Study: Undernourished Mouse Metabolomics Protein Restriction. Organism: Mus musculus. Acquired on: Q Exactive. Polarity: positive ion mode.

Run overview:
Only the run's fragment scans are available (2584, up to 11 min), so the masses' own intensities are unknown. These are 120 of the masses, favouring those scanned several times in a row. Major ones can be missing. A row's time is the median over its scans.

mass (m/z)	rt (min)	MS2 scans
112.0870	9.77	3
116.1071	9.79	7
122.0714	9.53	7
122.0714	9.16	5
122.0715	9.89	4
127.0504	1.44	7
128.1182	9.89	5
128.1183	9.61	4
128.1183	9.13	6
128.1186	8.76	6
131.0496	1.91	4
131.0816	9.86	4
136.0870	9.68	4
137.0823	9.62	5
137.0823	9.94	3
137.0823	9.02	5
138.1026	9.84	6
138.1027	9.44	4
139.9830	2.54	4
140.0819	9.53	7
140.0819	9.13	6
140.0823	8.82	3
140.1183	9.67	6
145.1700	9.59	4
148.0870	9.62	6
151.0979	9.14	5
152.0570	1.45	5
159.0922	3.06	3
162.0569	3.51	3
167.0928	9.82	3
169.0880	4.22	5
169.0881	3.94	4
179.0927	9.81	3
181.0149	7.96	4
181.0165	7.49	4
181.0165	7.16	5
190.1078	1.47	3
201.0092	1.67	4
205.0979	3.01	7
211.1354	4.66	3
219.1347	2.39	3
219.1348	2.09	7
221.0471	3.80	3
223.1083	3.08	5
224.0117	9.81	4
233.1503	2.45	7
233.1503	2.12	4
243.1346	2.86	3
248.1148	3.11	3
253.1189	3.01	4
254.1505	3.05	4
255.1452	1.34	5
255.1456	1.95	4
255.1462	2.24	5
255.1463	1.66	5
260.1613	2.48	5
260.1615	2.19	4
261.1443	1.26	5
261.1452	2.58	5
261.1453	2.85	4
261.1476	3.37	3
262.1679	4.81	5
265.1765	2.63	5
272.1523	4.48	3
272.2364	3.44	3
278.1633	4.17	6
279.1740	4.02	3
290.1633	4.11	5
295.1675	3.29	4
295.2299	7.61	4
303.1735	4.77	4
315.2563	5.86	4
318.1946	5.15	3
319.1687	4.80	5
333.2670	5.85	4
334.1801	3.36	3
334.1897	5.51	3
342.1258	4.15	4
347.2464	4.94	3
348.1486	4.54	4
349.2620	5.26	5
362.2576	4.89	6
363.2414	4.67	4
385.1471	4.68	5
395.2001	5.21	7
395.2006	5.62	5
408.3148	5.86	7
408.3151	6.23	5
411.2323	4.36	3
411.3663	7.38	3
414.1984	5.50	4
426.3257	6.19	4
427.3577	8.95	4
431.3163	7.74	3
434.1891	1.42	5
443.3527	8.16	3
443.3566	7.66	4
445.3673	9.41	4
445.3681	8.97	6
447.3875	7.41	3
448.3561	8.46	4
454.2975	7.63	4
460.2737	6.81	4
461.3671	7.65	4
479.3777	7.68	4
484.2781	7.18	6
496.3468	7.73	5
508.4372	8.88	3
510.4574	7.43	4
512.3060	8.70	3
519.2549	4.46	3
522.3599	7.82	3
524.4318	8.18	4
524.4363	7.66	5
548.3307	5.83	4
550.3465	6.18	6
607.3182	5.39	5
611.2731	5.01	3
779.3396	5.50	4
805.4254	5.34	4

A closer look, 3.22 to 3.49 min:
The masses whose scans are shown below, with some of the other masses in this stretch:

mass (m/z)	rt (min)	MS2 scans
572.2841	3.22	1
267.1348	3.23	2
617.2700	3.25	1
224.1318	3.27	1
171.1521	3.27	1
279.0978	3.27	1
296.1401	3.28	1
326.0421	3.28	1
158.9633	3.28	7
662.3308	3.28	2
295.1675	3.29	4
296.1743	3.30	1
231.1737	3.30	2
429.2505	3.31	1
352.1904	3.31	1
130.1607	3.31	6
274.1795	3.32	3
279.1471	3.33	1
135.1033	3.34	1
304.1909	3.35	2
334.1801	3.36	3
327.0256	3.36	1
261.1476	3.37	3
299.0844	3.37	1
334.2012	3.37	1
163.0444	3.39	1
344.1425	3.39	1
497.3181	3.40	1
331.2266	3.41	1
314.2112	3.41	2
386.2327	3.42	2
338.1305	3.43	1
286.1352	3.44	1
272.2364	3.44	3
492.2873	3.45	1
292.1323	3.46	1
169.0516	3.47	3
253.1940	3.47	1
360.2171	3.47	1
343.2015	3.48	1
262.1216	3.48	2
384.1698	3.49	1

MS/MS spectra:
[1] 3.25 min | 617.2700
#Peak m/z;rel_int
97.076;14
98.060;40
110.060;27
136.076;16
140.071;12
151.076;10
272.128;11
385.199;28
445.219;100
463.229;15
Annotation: Unassigned.

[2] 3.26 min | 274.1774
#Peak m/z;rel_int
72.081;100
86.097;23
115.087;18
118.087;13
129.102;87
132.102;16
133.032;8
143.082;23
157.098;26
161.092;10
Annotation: C12H24N3O4+; most likely C12H23N3O4 as [M+H]+. No structure assigned. A better scan would help confirm this.
Candidates for C12H23N3O4 [M+H]+, with the chance of each: Ala-Ala-Ile, CCC(C)C(NC(=O)C(C)NC(=O)C(C)N)C(=O)O (11%); Gly-Val-Val, CC(C)C(NC(=O)C(NC(=O)CN)C(C)C)C(=O)O (11%); none of these (78%)
Peak assignments: 161.092 = C6H13N2O3+ (C6H11NO lost); 157.098 = C7H13N2O2+ (C5H11NO2 lost); 143.082 = C6H11N2O2+ (C6H13NO2 lost); 132.102 = C6H14NO2+ (C6H10N2O2 lost); 129.102 = C6H13N2O+ (C6H11NO3 lost); 118.087 = C5H12NO2+ (C7H12N2O2 lost); 115.087 = C5H11N2O+ (C7H13NO3 lost); 86.097 = C5H12N+ (C7H12N2O4 lost); 72.081 = C4H10N+

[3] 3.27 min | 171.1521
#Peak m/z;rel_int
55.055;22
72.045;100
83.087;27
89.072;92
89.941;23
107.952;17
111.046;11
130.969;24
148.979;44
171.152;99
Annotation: Fragments with one fitting formula: 89.072 C3H9N2O+, 83.087 C6H11+, 72.045 C3H6NO+, 55.055 C4H7+.

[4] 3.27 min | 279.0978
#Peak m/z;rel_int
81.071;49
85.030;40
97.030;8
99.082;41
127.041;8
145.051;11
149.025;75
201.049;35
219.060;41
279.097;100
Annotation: Precursor loses C6H6 to 201.049. Fragments with one fitting formula: 85.030 C4H5O2+, 81.071 C6H9+. Candidate ion formulas, none certain: C13H15N2O5+, score 0.49.

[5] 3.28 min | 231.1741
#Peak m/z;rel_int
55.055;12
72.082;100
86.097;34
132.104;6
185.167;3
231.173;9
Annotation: Fragments with one fitting formula: 132.104 C6H14NO2+, 86.097 C5H12N+, 55.055 C4H7+. Often a marker: 86.097 (leucine or isoleucine immonium); isomers are possible.

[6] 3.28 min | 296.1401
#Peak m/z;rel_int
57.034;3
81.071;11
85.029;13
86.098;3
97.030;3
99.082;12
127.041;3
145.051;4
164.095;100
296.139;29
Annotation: C12H18N5O4+; most likely C12H17N5O4 as [M+H]+. No structure assigned.
Candidates for C12H17N5O4 [M+H]+, with the chance of each: N6,N6-Dimethyladenosine, CN(C)c1ncnc2c1ncn2C1OC(CO)C(O)C1O (33%); none of these (67%)
Peak assignments: 296.139 = C12H18N5O4+ precursor; 99.082 = C6H11O+ (C6H7N5O3 lost); 85.029 = C4H5O2+; 81.071 = C6H9+

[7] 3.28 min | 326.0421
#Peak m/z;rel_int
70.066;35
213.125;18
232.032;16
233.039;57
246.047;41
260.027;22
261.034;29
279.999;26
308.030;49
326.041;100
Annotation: Best ion formula, uncertain: C11H12N5O3S2+. A better scan would help confirm this.
Candidates for C11H11N5O3S2 [M+H]+, with the chance of each: Urothion, CSc1c(C(O)CO)sc2nc3nc(N)[nH]c(=O)c3nc12 (41%); none of these (59%)
Peak assignments: 326.041 = C11H12N5O3S2+ precursor; 308.030 = C11H10N5O2S2+ (H2O lost); 279.999 = C9H6N5O2S2+ (C2H6O lost); 70.066 = C4H8N+

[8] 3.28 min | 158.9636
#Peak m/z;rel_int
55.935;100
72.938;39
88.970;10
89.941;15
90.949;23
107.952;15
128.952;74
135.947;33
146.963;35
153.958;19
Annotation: Likely salt cluster ion.

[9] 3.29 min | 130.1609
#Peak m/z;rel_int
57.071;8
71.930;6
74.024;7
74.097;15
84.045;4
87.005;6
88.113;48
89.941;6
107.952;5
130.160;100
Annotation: The ion is C8H20N+. A better scan would help confirm this.
Peak assignments: 130.160 = C8H20N+ precursor; 88.113 = C5H14N+ (C3H6 lost); 74.097 = C4H12N+ (C4H8 lost); 57.071 = C4H9+ (C4H11N lost)

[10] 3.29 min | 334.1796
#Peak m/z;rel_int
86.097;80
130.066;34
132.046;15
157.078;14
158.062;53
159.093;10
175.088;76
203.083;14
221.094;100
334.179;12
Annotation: C17H24N3O4+; most likely C17H23N3O4 as [M+H]+. No structure assigned. A better scan would help confirm this.
Candidates for C17H23N3O4 [M+H]+, with the chance of each: CC(C)CC(NC(=O)C(N)CC1C(=O)Nc2ccccc21)C(=O)O (9%); CC(C)CC(N)C(=O)NC(CC1C(=O)Nc2ccccc21)C(=O)O (in silico) (5%); none of these (86%)
Peak assignments: 334.179 = C17H24N3O4+ precursor; 203.083 = C11H11N2O2+ (C6H13NO2 lost); 175.088 = C10H11N2O+ (C7H13NO3 lost); 159.093 = C10H11N2+ (C7H13NO4 lost); 158.062 = C10H8NO+ (C7H16N2O3 lost); 157.078 = C10H9N2+ (C7H15NO4 lost); 132.046 = C8H6NO+; 130.066 = C9H8N+; 86.097 = C5H12N+

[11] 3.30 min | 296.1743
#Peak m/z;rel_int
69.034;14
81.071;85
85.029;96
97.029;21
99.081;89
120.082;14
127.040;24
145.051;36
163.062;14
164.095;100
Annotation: Best ion formula, uncertain: C12H26NO7+.
Peak assignments: 163.062 = C6H11O5+ (C6H15NO2 lost); 145.051 = C6H9O4+; 127.040 = C6H7O3+; 99.081 = C6H11O+ (C6H15NO6 lost); 97.029 = C5H5O2+; 85.029 = C4H5O2+; 81.071 = C6H9+; 69.034 = C4H5O+

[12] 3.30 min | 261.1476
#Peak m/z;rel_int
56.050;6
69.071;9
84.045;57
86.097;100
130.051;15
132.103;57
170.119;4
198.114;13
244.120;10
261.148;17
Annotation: [M+H]+ of C11H20N2O5; a weak lead is gamma-Glutamylleucine, CC(C)CC(NC(=O)CCC(N)C(=O)O)C(=O)O or something close to it. Class: Carboxylic acids and derivatives.
Peak assignments: 261.148 = C11H21N2O5+ precursor; 244.120 = C11H18NO5+ (NH3 lost); 198.114 = C10H16NO3+ (CH5NO2 lost); 132.103 = C6H14NO2+ (C5H7NO3 lost); 130.051 = C5H8NO3+ (C6H13NO2 lost); 86.097 = C5H12N+ (C6H9NO5 lost); 84.045 = C4H6NO+ (C7H15NO4 lost); 69.071 = C5H9+ (C6H12N2O5 lost); 56.050 = C3H6N+

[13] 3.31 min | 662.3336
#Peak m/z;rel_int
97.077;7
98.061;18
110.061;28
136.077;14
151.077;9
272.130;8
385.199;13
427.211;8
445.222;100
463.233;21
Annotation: Fragments with one fitting formula: 97.077 C5H9N2+.

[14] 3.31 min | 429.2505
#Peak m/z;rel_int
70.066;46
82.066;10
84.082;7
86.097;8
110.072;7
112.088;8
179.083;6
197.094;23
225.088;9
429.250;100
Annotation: Fragments with one fitting formula: 86.097 C5H12N+, 84.082 C5H10N+, 82.066 C5H8N+, 70.066 C4H8N+. Often a marker: 86.097 (leucine or isoleucine immonium), 70.066 (proline immonium); isomers are possible. Candidate ion formulas, none certain: C23H33N4O4+, score 0.12.

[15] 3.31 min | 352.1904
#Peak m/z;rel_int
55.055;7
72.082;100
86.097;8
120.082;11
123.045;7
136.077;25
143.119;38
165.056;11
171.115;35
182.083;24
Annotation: [M+H]+ of C17H25N3O5; a weak lead is Val-Ala-Tyr, CC(NC(=O)C(N)C(C)C)C(=O)NC(Cc1ccc(O)cc1)C(=O)O or something close to it. A better scan would help confirm this.
Candidates for C17H25N3O5 [M+H]+, with the chance of each: Val-Ala-Tyr, CC(NC(=O)C(N)C(C)C)C(=O)NC(Cc1ccc(O)cc1)C(=O)O (32%); Ala-Val-Tyr, CC(N)C(=O)NC(C(=O)NC(Cc1ccc(O)cc1)C(=O)O)C(C)C (3%); none of these (65%)
Peak assignments: 182.083 = C9H12NO3+ (C8H14N2O2 lost); 171.115 = C8H15N2O2+ (C9H11NO3 lost); 165.056 = C9H9O3+ (C8H17N3O2 lost); 143.119 = C7H15N2O+; 136.077 = C8H10NO+; 123.045 = C7H7O2+; 120.082 = C8H10N+; 86.097 = C5H12N+; 72.082 = C4H10N+; 55.055 = C4H7+

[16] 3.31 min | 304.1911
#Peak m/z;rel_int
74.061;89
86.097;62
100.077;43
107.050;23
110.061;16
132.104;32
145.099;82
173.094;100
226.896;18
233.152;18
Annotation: Best ion formula, uncertain: C18H26NO3+.
Peak assignments: 233.152 = C15H21O2+ (C3H5NO lost); 132.104 = C6H14NO2+ (C12H12O lost); 110.061 = C6H8NO+ (C12H18O2 lost); 107.050 = C7H7O+ (C11H19NO2 lost); 100.077 = C5H10NO+; 86.097 = C5H12N+; 74.061 = C3H8NO+

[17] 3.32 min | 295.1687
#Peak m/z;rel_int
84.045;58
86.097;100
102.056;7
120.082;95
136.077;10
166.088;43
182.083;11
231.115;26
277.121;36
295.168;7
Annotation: Likely CC(=O)NC(CCCCNCc1ccccc1O)C(=O)O or a close isomer (C15H22N2O4, [M+H]+). Class: Carboxylic acids and derivatives. A better scan would help confirm this.
Candidates for C15H22N2O4 [M+H]+, with the chance of each: CC(=O)NC(CCCCNCc1ccccc1O)C(=O)O (45%); CC(=O)N(Cc1ccccc1O)C(CCCCN)C(=O)O (6%); none of these (49%)
Peak assignments: 295.168 = C15H23N2O4+ precursor; 231.115 = C13H15N2O2+; 182.083 = C9H12NO3+ (C6H11NO lost); 166.088 = C9H12NO2+ (C6H11NO2 lost); 136.077 = C8H10NO+ (C7H13NO3 lost); 120.082 = C8H10N+ (C7H13NO4 lost); 102.056 = C4H8NO2+ (C11H15NO2 lost); 86.097 = C5H12N+; 84.045 = C4H6NO+

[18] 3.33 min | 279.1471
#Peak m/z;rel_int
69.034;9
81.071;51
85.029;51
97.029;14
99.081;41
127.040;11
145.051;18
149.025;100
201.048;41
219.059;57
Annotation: C12H23O7+; most likely C12H22O7 as [M+H]+. No structure assigned. A better scan would help confirm this.
Candidates for C12H22O7 [M+H]+, with the chance of each: OCC1OC(OC2CCC(O)CC2)C(O)C(O)C1O (11%); OCC1OC(OC2CCCCC2O)C(O)C(O)C1O (in silico) (7%); none of these (82%)
Peak assignments: 149.025 = C8H5O3+; 145.051 = C6H9O4+ (C6H14O3 lost); 127.040 = C6H7O3+; 99.081 = C6H11O+ (C6H12O6 lost); 97.029 = C5H5O2+; 85.029 = C4H5O2+ (C8H18O5 lost); 81.071 = C6H9+ (C6H14O7 lost); 69.034 = C4H5O+

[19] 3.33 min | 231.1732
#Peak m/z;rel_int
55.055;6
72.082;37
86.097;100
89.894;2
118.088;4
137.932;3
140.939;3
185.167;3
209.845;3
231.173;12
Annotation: Best ion formula, uncertain: C11H23N2O3+. A better scan would help confirm this.
Candidates for C11H22N2O3 [M+H]+, with the chance of each: H-Ile-Val-OH, CCC(C)C(N)C(=O)NC(C(=O)O)C(C)C (28%); Leucylvaline, CC(C)CC(N)C(=O)NC(C(=O)O)C(C)C (3%); none of these (69%)
Peak assignments: 231.173 = C11H23N2O3+ precursor; 118.088 = C5H12NO2+ (C6H11NO lost); 86.097 = C5H12N+ (C6H11NO3 lost); 72.082 = C4H10N+ (C7H13NO3 lost); 55.055 = C4H7+ (C7H16N2O3 lost)

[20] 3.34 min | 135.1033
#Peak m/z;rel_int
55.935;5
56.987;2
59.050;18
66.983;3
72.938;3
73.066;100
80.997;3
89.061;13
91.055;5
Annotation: Likely 2-(2-Ethoxyethoxy)ethanol, CCOCCOCCO (C6H14O3, [M+H]+).
Candidates for C6H14O3 [M+H]+, with the chance of each: 2-(2-Ethoxyethoxy)ethanol, CCOCCOCCO (79%); none of these (21%)
Peak assignments: 89.061 = C4H9O2+ (C2H6O lost); 73.066 = C4H9O+ (C2H6O2 lost); 59.050 = C3H7O+ (C3H8O2 lost)

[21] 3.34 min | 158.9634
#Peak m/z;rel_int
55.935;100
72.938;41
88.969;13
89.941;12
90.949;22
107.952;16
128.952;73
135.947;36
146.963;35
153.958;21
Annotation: Likely salt cluster ion.

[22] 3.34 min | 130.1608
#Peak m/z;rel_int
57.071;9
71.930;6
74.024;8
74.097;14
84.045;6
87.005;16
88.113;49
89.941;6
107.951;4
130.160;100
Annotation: The ion is C8H20N+. Class: Organonitrogen compounds. A better scan would help confirm this.
Peak assignments: 130.160 = C8H20N+ precursor; 88.113 = C5H14N+ (C3H6 lost); 74.097 = C4H12N+ (C4H8 lost); 57.071 = C4H9+ (C4H11N lost)

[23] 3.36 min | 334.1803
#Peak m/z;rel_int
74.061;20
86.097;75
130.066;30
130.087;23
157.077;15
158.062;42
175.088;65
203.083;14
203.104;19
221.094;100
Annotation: C17H24N3O4+; most likely C17H23N3O4 as [M+H]+. No structure assigned.
Candidates for C17H23N3O4 [M+H]+, with the chance of each: CC(C)CC(NC(=O)C(N)CC1C(=O)Nc2ccccc21)C(=O)O (14%); CC(C)CC(N)C(=O)NC(CC1C(=O)Nc2ccccc21)C(=O)O (in silico) (7%); none of these (79%)
Peak assignments: 203.104 = C8H15N2O4+ (C9H9N lost); 175.088 = C10H11N2O+ (C7H13NO3 lost); 158.062 = C10H8NO+ (C7H16N2O3 lost); 157.077 = C10H9N2+ (C7H15NO4 lost); 130.087 = C6H12NO2+; 130.066 = C9H8N+; 86.097 = C5H12N+; 74.061 = C3H8NO+

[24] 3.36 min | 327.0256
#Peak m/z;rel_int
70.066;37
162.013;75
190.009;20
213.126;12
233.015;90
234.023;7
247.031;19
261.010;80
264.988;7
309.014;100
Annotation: [M+H]+ of C11H10N4O4S2; best candidate, uncertain: Hirudonucleodisulfide b, CSc1c(C(O)CO)sc2nc3[nH]c(=O)[nH]c(=O)c3nc12. A better scan would help confirm this.
Candidates for C11H10N4O4S2 [M+H]+, with the chance of each: Hirudonucleodisulfide b, CSc1c(C(O)CO)sc2nc3[nH]c(=O)[nH]c(=O)c3nc12 (56%); none of these (44%)
Peak assignments: 309.014 = C11H9N4O3S2+ (H2O lost); 264.988 = C9H5N4O2S2+ (C2H6O2 lost); 162.013 = C7H4N3S+ (C4H7NO4S lost)

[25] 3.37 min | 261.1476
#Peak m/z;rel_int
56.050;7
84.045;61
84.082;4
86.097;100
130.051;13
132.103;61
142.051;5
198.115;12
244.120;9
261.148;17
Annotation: [M+H]+ of C11H20N2O5; a weak lead is gamma-Glutamylleucine, CC(C)CC(NC(=O)CCC(N)C(=O)O)C(=O)O or something close to it. Class: Carboxylic acids and derivatives.
Peak assignments: 261.148 = C11H21N2O5+ precursor; 244.120 = C11H18NO5+ (NH3 lost); 198.115 = C10H16NO3+ (CH5NO2 lost); 142.051 = C6H8NO3+ (C5H13NO2 lost); 132.103 = C6H14NO2+ (C5H7NO3 lost); 130.051 = C5H8NO3+ (C6H13NO2 lost); 86.097 = C5H12N+ (C6H9NO5 lost); 84.082 = C5H10N+ (C6H11NO5 lost); 84.045 = C4H6NO+ (C7H15NO4 lost); 56.050 = C3H6N+

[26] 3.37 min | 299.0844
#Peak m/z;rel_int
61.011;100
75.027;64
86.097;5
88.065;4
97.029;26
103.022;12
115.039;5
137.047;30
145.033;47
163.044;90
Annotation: [M+H]+ of C11H14N4O4S; best candidate, uncertain: 5'-Methylthioinosine, CSCC1OC(n2cnc3c(=O)[nH]cnc32)C(O)C1O. A better scan would help confirm this.
Candidates for C11H14N4O4S [M+H]+, with the chance of each: 5'-Methylthioinosine, CSCC1OC(n2cnc3c(=O)[nH]cnc32)C(O)C1O (51%); none of these (49%)
Peak assignments: 163.044 = C6H11O3S+ (C5H4N4O lost); 145.033 = C6H9O2S+ (C5H6N4O2 lost); 115.039 = C5H7O3+ (C6H8N4OS lost); 103.022 = C4H7OS+ (C7H8N4O3 lost); 97.029 = C5H5O2+; 86.097 = C5H12N+; 75.027 = C3H7S+; 61.011 = C2H5S+

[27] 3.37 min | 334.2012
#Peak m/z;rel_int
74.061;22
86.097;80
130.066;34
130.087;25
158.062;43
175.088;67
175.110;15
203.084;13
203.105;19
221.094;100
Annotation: C14H28N3O6+; most likely C14H27N3O6 as [M+H]+. No structure assigned. A better scan would help confirm this.
Peak assignments: 221.094 = C11H13N2O3+; 203.105 = C8H15N2O4+ (C6H13NO2 lost); 203.084 = C11H11N2O2+; 175.110 = C7H15N2O3+ (C7H13NO3 lost); 175.088 = C10H11N2O+; 158.062 = C10H8NO+; 130.087 = C6H12NO2+; 130.066 = C9H8N+; 86.097 = C5H12N+; 74.061 = C3H8NO+

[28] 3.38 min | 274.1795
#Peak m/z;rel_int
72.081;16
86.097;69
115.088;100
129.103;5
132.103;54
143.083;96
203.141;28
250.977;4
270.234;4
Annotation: Best ion formula, uncertain: C12H24N3O4+. A better scan would help confirm this.
Peak assignments: 203.141 = C9H19N2O3+ (C3H5NO lost); 143.083 = C6H11N2O2+ (C6H13NO2 lost); 132.103 = C6H14NO2+ (C6H10N2O2 lost); 129.103 = C6H13N2O+ (C6H11NO3 lost); 115.088 = C5H11N2O+ (C7H13NO3 lost); 86.097 = C5H12N+ (C7H12N2O4 lost); 72.081 = C4H10N+

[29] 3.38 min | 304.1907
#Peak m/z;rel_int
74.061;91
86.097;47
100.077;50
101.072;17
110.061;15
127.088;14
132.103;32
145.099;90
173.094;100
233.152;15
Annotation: Best ion formula, uncertain: C18H26NO3+.
Peak assignments: 233.152 = C15H21O2+ (C3H5NO lost); 132.103 = C6H14NO2+ (C12H12O lost); 110.061 = C6H8NO+ (C12H18O2 lost); 100.077 = C5H10NO+; 86.097 = C5H12N+; 74.061 = C3H8NO+

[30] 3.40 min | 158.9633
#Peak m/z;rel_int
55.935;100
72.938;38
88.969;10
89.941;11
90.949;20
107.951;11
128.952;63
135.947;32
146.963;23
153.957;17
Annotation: Likely salt cluster ion.

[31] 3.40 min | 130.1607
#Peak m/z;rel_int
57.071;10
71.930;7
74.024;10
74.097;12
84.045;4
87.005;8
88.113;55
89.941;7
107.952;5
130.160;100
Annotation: The ion is C8H20N+. Class: Organonitrogen compounds. A better scan would help confirm this.
Peak assignments: 130.160 = C8H20N+ precursor; 88.113 = C5H14N+ (C3H6 lost); 74.097 = C4H12N+ (C4H8 lost); 57.071 = C4H9+ (C4H11N lost)

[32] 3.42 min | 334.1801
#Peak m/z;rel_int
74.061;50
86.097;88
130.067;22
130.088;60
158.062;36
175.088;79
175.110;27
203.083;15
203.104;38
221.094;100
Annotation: C17H24N3O4+; most likely C17H23N3O4 as [M+H]+. No structure assigned.
Candidates for C17H23N3O4 [M+H]+, with the chance of each: CC(C)CC(NC(=O)C(N)CC1C(=O)Nc2ccccc21)C(=O)O (14%); CC(C)CC(N)C(=O)NC(CC1C(=O)Nc2ccccc21)C(=O)O (in silico) (7%); none of these (79%)
Peak assignments: 203.104 = C8H15N2O4+ (C9H9N lost); 203.083 = C11H11N2O2+ (C6H13NO2 lost); 175.110 = C7H15N2O3+ (C10H9NO lost); 175.088 = C10H11N2O+ (C7H13NO3 lost); 158.062 = C10H8NO+ (C7H16N2O3 lost); 130.088 = C6H12NO2+; 130.067 = C9H8N+; 86.097 = C5H12N+; 74.061 = C3H8NO+

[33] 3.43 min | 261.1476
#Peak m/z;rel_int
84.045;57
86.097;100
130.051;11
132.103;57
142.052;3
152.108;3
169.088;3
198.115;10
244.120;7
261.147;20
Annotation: [M+H]+ of C11H20N2O5; a weak lead is gamma-Glutamylleucine, CC(C)CC(NC(=O)CCC(N)C(=O)O)C(=O)O or something close to it. Class: Carboxylic acids and derivatives.
Peak assignments: 261.147 = C11H21N2O5+ precursor; 244.120 = C11H18NO5+ (NH3 lost); 198.115 = C10H16NO3+ (CH5NO2 lost); 132.103 = C6H14NO2+ (C5H7NO3 lost); 130.051 = C5H8NO3+ (C6H13NO2 lost); 86.097 = C5H12N+ (C6H9NO5 lost); 84.045 = C4H6NO+ (C7H15NO4 lost)

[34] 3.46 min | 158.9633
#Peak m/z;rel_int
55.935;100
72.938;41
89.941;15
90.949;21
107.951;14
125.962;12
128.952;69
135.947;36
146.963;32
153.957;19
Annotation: Likely salt cluster ion.

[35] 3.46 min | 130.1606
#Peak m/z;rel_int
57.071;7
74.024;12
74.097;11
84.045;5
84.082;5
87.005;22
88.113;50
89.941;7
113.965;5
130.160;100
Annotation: The ion is C8H20N+. Class: Organonitrogen compounds. A better scan would help confirm this.
Peak assignments: 130.160 = C8H20N+ precursor; 88.113 = C5H14N+ (C3H6 lost); 74.097 = C4H12N+ (C4H8 lost); 57.071 = C4H9+ (C4H11N lost)

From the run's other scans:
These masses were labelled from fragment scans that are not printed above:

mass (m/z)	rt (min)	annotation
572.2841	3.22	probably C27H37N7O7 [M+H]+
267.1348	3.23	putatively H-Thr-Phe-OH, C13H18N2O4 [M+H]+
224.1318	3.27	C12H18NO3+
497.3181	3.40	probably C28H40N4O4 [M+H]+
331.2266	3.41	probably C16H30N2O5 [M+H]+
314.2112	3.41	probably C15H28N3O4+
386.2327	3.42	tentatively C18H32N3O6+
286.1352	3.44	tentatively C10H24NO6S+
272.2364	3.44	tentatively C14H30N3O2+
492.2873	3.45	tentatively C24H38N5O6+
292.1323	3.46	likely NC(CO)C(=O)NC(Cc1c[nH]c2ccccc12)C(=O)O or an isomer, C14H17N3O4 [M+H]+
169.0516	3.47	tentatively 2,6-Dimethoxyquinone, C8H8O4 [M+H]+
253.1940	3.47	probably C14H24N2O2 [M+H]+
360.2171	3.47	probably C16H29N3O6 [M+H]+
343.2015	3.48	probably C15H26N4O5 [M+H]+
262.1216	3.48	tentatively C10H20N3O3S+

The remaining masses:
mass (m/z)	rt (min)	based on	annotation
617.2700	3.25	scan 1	unknown
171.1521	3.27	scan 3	unknown
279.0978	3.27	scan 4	unknown
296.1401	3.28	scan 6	probably C12H17N5O4 [M+H]+
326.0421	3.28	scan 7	tentatively C11H12N5O3S2+
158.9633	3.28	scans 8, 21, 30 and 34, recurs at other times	probably a salt cluster ion (perhaps background, or a peak's tail)
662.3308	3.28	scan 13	unknown
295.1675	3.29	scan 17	likely CC(=O)NC(CCCCNCc1ccccc1O)C(=O)O or an isomer, C15H22N2O4 [M+H]+
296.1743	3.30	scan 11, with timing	probably [M+NH4]+ of the molecule that gives 279.1471 (C12H22O7)
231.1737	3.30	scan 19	tentatively C11H23N2O3+
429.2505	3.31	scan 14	unknown
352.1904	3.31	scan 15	tentatively Val-Ala-Tyr or an isomer, C17H25N3O5 [M+H]+
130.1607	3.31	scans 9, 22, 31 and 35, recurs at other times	probably C8H20N+ (perhaps background, or a peak's tail)
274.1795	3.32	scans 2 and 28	probably C12H23N3O4 [M+H]+
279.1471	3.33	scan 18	probably C12H22O7 [M+H]+
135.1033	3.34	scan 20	likely 2-(2-Ethoxyethoxy)ethanol, C6H14O3 [M+H]+, usually a lab contaminant
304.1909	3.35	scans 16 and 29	tentatively C18H26NO3+
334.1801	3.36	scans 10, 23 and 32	probably C17H23N3O4 [M+H]+
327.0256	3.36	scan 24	tentatively Hirudonucleodisulfide b, C11H10N4O4S2 [M+H]+
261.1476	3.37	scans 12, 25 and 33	tentatively gamma-Glutamylleucine or an isomer, C11H20N2O5 [M+H]+
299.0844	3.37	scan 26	tentatively 5'-Methylthioinosine, C11H14N4O4S [M+H]+
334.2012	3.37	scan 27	probably C14H27N3O6 [M+H]+
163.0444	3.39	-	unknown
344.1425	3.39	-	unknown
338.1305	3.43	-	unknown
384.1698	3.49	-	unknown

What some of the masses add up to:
- At 3.33 min, 2 masses probably come from one molecule, C12H22O7: 279.1471 [M+H]+ and 296.1743 [M+NH4]+.